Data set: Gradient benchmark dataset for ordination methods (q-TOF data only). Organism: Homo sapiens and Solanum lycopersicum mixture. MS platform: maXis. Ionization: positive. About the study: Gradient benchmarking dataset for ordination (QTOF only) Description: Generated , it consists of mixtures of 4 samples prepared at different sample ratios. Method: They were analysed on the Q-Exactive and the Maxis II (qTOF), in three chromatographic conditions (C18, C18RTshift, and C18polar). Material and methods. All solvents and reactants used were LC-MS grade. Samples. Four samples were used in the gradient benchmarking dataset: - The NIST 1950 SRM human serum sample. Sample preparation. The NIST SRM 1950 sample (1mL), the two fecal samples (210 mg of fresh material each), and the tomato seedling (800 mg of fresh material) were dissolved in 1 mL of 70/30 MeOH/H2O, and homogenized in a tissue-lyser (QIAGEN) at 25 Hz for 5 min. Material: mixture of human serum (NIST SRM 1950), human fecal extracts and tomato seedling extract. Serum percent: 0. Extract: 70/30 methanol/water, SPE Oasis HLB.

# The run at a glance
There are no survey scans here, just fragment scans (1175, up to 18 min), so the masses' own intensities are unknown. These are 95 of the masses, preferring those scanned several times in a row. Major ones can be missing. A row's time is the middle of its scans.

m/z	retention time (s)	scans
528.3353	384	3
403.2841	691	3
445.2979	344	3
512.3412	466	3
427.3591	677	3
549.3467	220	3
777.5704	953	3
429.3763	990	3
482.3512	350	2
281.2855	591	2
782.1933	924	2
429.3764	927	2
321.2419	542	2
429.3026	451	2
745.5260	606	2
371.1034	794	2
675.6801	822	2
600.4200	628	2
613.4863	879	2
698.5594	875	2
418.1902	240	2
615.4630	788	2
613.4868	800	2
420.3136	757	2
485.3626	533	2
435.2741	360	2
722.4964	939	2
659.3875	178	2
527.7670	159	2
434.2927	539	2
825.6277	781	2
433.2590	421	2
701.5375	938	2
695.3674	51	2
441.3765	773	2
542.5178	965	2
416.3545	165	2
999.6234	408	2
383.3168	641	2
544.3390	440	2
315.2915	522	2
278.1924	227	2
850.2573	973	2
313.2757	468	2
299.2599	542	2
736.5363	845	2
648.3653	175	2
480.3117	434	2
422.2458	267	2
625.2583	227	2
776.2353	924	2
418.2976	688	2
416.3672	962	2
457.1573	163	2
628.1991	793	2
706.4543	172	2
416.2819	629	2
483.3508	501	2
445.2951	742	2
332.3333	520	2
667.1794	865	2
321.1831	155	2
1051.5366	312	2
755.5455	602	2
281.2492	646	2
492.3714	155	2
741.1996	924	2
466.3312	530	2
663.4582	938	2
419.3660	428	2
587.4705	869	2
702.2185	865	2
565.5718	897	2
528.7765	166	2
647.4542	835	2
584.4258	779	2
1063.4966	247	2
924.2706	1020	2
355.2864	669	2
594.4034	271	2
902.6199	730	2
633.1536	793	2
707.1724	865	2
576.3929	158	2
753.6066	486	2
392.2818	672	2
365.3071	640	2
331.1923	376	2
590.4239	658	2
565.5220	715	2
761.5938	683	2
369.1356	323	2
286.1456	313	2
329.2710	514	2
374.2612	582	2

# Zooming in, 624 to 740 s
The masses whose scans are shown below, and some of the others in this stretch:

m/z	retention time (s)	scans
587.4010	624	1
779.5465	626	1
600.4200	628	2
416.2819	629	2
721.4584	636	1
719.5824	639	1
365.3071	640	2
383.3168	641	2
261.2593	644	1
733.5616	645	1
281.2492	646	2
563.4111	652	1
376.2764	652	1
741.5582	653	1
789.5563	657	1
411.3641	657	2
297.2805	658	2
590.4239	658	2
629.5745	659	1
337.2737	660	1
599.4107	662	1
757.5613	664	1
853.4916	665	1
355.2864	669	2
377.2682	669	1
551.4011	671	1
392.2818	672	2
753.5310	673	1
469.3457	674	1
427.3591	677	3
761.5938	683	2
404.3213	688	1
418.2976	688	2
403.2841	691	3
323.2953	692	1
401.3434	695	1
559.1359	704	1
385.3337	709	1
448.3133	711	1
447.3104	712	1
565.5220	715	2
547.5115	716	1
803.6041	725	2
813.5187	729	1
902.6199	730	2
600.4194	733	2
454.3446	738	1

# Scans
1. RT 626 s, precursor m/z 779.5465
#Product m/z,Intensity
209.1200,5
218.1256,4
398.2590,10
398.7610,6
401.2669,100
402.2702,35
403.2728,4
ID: Tentative composition C46H76NaO8+. This ion alone may not settle the call. Confidence 0.69.

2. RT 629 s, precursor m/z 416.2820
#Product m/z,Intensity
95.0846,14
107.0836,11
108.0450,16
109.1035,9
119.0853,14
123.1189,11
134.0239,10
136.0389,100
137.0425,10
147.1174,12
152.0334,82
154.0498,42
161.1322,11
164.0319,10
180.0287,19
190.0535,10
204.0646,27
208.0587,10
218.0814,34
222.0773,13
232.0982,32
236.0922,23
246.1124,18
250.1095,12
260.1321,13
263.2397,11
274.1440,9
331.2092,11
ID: C25H38NO4+; most likely C25H37NO4 as [M+H]+. No structure assigned. Confidence 0.94.
Peak formulas, by exact mass: 274.1440 C16H20NO3+; 246.1124 C14H16NO3+; 236.0922 C12H14NO4+; 232.0982 C13H14NO3+; 222.0773 C11H12NO4+; 218.0814 C12H12NO3+; 204.0646 C11H10NO3+; 180.0287 C8H6NO4+; 161.1322 C12H17+; 154.0498 C7H8NO3+; 152.0334 C7H6NO3+; 147.1174 C11H15+; 136.0389 C7H6NO2+; 134.0239 C7H4NO2+; 119.0853 C9H11+; 108.0450 C6H6NO+

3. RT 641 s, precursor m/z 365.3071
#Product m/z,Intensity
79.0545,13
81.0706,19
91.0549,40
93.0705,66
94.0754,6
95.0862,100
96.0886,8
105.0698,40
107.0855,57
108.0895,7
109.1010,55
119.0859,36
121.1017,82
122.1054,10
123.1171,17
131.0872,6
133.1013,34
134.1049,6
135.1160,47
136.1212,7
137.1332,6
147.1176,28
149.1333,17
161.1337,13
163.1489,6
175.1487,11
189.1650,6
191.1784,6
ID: Composition C23H41O3+; not identified further. Confidence 1.00.
Peak formulas, by exact mass: 189.1650 C14H21+; 175.1487 C13H19+; 163.1489 C12H19+; 149.1333 C11H17+; 147.1176 C11H15+; 137.1332 C10H17+; 135.1160 C10H15+; 133.1013 C10H13+; 123.1171 C9H15+; 121.1017 C9H13+; 119.0859 C9H11+; 109.1010 C8H13+; 107.0855 C8H11+; 105.0698 C8H9+; 95.0862 C7H11+; 93.0705 C7H9+; 91.0549 C7H7+; 81.0706 C6H9+; 79.0545 C6H7+

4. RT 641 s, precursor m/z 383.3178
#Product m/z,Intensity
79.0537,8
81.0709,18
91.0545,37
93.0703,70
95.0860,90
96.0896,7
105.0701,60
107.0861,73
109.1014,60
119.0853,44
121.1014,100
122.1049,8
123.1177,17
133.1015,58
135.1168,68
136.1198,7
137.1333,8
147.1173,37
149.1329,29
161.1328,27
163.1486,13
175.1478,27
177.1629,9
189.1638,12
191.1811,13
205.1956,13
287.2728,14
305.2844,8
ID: C23H43O4+; most likely C23H42O4 as [M+H]+. No structure assigned. Confidence 0.96.
Peak formulas, by exact mass: 305.2844 C21H37O+ loss of C2H6O3; 287.2728 C21H35+; 205.1956 C15H25+; 189.1638 C14H21+; 175.1478 C13H19+; 163.1486 C12H19+; 161.1328 C12H17+; 149.1329 C11H17+; 147.1173 C11H15+; 137.1333 C10H17+; 135.1168 C10H15+; 133.1015 C10H13+; 123.1177 C9H15+; 121.1014 C9H13+; 119.0853 C9H11+; 109.1014 C8H13+; 107.0861 C8H11+; 105.0701 C8H9+; 95.0860 C7H11+; 93.0703 C7H9+; 91.0545 C7H7+; 81.0709 C6H9+; 79.0537 C6H7+

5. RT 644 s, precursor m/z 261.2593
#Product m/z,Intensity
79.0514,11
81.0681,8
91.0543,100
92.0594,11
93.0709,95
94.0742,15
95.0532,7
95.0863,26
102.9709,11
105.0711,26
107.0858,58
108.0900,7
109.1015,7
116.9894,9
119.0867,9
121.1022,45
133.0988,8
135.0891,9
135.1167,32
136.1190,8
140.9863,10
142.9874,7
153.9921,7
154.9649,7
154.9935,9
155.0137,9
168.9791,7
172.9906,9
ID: Composition C19H33+; not identified further. This scan alone may not settle the call. Confidence 0.93.
Peak formulas, by exact mass: 135.1167 C10H15+; 121.1022 C9H13+; 109.1015 C8H13+; 107.0858 C8H11+; 95.0863 C7H11+; 93.0709 C7H9+; 91.0543 C7H7+

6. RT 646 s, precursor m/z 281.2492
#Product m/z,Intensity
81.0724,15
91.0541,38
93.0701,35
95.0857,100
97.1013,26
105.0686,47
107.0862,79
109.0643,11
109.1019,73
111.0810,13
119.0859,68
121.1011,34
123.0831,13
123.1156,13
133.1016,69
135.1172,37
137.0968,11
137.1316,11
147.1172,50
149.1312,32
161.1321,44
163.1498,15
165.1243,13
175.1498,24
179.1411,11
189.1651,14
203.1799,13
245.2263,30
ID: Composition C18H33O2+; not identified further. Confidence 1.00.
Peak formulas, by exact mass: 245.2263 C18H29+ loss of 2 H2O; 203.1799 C15H23+; 147.1172 C11H15+; 137.1316 C10H17+; 137.0968 C9H13O+; 135.1172 C10H15+; 133.1016 C10H13+; 121.1011 C9H13+; 119.0859 C9H11+; 111.0810 C7H11O+; 109.1019 C8H13+; 109.0643 C7H9O+; 107.0862 C8H11+; 97.1013 C7H13+; 95.0857 C7H11+; 93.0701 C7H9+; 91.0541 C7H7+

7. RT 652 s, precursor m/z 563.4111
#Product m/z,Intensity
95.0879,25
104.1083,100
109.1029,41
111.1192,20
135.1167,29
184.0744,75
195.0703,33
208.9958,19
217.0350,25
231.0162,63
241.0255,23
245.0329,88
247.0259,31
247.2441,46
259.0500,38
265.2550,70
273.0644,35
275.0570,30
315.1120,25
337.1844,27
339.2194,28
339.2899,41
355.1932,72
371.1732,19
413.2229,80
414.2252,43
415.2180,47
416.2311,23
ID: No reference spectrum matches. Formula: undetermined. By mass alone: 135.1167 C10H15+.

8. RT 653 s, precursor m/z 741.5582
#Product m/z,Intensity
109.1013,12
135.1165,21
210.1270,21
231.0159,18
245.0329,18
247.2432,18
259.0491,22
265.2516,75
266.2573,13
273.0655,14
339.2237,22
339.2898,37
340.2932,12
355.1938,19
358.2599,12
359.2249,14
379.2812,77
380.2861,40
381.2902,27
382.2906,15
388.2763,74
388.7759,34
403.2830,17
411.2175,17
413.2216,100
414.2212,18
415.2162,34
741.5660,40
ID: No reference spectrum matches. Formula: undetermined. By mass alone: 135.1165 C10H15+, 109.1013 C8H13+.

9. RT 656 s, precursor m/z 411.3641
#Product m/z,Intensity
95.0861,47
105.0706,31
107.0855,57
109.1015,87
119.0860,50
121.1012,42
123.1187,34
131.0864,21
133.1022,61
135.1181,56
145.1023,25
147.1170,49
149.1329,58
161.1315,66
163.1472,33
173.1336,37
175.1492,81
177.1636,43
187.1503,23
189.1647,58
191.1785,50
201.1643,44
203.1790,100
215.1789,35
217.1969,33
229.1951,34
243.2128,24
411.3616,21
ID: C29H47O+; most likely C29H46O as [M+H]+. No structure assigned. Confidence 0.83.
Ranked candidates for C29H46O [M+H]+: CC1(C)CCC2CCC3(C)C(=CCC4C5(C)CCC(=O)C(C)(C)C5CCC43C)C2C1 (26%); CC1CCC2(C)CCC3(C)C(=CCC4C5(C)CCC(=O)C(C)C5CCC43C)C2C1C (3%); not listed (71%)
Peak formulas, by exact mass: 411.3616 precursor; 229.1951 C17H25+; 215.1789 C16H23+; 203.1790 C15H23+; 201.1643 C15H21+; 189.1647 C14H21+; 177.1636 C13H21+; 175.1492 C13H19+; 173.1336 C13H17+; 149.1329 C11H17+; 147.1170 C11H15+; 145.1023 C11H13+; 133.1022 C10H13+; 131.0864 C10H11+; 121.1012 C9H13+; 119.0860 C9H11+; 109.1015 C8H13+; 107.0855 C8H11+; 105.0706 C8H9+; 95.0861 C7H11+

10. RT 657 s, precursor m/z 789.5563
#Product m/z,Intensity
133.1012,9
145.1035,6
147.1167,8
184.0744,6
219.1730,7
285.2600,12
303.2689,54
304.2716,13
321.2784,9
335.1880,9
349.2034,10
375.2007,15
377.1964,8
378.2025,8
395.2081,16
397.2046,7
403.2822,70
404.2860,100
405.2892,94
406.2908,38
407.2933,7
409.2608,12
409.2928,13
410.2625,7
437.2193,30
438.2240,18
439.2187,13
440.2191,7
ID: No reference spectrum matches. Formula: undetermined. By mass alone: 147.1167 C11H15+, 133.1012 C10H13+.

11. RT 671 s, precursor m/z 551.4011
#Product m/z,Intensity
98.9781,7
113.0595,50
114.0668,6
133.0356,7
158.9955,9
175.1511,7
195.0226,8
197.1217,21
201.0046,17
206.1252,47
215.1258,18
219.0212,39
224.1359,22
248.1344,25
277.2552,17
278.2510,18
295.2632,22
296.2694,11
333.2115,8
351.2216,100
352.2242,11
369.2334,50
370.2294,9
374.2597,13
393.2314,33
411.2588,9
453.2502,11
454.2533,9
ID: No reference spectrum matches. Formula: undetermined.

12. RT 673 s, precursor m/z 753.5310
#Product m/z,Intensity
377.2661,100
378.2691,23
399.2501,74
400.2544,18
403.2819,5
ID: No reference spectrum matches. Candidate ion formulas, none certain: C41H73N2O10+, score 0.25.

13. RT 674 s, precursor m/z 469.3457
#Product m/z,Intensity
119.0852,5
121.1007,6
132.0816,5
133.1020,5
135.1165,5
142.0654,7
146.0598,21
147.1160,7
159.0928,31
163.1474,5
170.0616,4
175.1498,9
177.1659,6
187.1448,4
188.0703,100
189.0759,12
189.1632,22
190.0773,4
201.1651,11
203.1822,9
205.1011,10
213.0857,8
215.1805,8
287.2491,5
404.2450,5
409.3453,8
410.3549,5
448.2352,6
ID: Likely the lipid FA 18:1 amide of tryptophan (C29H44N2O3, [M+H]+). This scan alone may not settle the call. Confidence 0.71.
Peak formulas, by exact mass: 287.2491 C19H31N2+; 215.1805 C16H23+; 205.1011 C16H13+; 189.1632 C14H21+; 188.0703 C11H10NO2+; 187.1448 C9H19N2O2+; 163.1474 C12H19+; 146.0598 C9H8NO+; 142.0654 C10H8N+; 135.1165 C10H15+; 133.1020 C10H13+; 132.0816 C9H10N+; 121.1007 C9H13+; 119.0852 C9H11+

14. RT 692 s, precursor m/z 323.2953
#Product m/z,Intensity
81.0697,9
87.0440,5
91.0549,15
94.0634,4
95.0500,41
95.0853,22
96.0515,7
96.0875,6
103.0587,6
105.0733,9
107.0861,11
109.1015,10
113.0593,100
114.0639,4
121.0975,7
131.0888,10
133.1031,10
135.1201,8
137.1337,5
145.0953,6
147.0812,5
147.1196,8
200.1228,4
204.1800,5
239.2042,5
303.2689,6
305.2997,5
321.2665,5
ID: C21H39O2+; most likely C21H38O2 as [M+H]+. No structure assigned. Confidence 0.76.
Ranked candidates for C21H38O2 [M+H]+: pentadecyl (2E,4E)-hexa-2,4-dienoate, CC=CC=CC(=O)OCCCCCCCCCCCCCCC (18%); not listed (82%)
Peak formulas, by exact mass: 113.0593 C6H9O2+; 109.1015 C8H13+; 107.0861 C8H11+; 95.0853 C7H11+; 95.0500 C6H7O+; 91.0549 C7H7+; 87.0440 C4H7O2+; 81.0697 C6H9+

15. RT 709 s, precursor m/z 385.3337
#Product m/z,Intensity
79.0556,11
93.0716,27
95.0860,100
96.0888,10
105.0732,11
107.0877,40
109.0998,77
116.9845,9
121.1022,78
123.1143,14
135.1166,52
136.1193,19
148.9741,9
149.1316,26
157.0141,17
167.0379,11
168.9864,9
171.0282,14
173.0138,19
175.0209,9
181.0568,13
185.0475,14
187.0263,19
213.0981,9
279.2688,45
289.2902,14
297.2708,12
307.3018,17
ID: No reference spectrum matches. Formula: undetermined. By mass alone: 135.1166 C10H15+, 121.1022 C9H13+, 95.0860 C7H11+.

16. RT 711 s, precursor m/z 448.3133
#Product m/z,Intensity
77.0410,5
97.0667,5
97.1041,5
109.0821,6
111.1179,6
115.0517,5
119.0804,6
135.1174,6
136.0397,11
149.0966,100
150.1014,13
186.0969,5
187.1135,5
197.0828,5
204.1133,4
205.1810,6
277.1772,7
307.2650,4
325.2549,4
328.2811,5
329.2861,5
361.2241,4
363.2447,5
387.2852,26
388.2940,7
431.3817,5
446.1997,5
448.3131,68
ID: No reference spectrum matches. Formula: undetermined. By mass alone: 149.0966 C10H13O+, 135.1174 C10H15+.

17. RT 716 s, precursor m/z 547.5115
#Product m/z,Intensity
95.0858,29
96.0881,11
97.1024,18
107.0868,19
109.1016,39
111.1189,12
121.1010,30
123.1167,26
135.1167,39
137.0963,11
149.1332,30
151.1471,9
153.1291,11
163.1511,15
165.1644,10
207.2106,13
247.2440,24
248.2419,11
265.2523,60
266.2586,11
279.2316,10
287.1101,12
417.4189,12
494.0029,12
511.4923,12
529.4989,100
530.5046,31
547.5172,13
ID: Composition C36H67O3+; not identified further. This scan alone may not settle the call. Confidence 0.94.
Peak formulas, by exact mass: 529.4989 C36H65O2+ loss of H2O; 279.2316 C18H31O2+; 265.2523 C18H33O+; 207.2106 C15H27+; 165.1644 C12H21+; 149.1332 C11H17+; 137.0963 C9H13O+; 135.1167 C10H15+; 123.1167 C9H15+; 121.1010 C9H13+; 109.1016 C8H13+; 95.0858 C7H11+

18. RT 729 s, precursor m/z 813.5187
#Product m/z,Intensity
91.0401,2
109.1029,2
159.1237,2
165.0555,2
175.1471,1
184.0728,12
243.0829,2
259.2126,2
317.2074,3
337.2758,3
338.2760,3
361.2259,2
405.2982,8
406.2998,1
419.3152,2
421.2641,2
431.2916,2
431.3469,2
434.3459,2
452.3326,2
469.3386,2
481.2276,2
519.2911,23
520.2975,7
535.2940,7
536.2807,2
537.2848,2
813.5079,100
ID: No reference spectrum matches. Formula: undetermined. By mass alone: 159.1237 C6H15N4O+.

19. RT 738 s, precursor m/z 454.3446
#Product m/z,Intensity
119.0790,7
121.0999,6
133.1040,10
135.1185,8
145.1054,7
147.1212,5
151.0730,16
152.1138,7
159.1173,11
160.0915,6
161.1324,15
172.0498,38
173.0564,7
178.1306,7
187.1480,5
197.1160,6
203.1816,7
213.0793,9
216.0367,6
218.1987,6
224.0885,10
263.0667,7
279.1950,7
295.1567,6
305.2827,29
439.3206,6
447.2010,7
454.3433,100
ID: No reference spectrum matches. Formula: undetermined. By mass alone: 161.1324 C12H17+, 159.1173 C12H15+.

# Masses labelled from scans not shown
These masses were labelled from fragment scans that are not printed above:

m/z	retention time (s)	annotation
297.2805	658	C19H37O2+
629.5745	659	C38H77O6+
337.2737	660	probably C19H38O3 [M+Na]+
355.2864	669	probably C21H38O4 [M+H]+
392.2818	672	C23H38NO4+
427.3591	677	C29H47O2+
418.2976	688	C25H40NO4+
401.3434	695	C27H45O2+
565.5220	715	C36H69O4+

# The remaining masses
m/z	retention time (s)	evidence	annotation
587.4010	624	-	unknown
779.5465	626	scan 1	tentatively C46H76NaO8+
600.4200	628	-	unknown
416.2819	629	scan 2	probably C25H37NO4 [M+H]+
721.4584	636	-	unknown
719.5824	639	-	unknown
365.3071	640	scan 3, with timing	probably [M+H-H2O]+ of the molecule that gives 383.3168 (C23H42O4)
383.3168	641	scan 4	probably C23H42O4 [M+H]+
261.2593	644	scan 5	probably C19H33+
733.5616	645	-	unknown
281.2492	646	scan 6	C18H33O2+
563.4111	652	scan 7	unknown
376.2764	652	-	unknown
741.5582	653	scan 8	unknown
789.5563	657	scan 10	unknown
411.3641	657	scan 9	probably C29H46O [M+H]+
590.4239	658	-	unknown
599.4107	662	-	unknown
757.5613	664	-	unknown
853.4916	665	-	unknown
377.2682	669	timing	probably [M+Na]+ of the molecule that gives 355.2864 (C21H38O4)
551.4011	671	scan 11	unknown
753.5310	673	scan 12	unknown
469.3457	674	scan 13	likely FA 18:1 amide of tryptophan, C29H44N2O3 [M+H]+
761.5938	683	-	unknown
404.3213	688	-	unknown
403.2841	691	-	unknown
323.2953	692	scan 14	probably C21H38O2 [M+H]+
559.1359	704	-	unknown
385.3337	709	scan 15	unknown
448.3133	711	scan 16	unknown
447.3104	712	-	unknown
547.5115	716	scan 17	probably C36H67O3+
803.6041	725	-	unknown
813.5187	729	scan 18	unknown
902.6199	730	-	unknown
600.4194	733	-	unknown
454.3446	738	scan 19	unknown

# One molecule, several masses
- At 641 s, 2 masses probably come from one molecule, C23H42O4: 383.3168 [M+H]+ and 365.3071 [M+H-H2O]+.
- At 669 s, 2 masses probably come from one molecule, C21H38O4: 355.2864 [M+H]+ and 377.2682 [M+Na]+.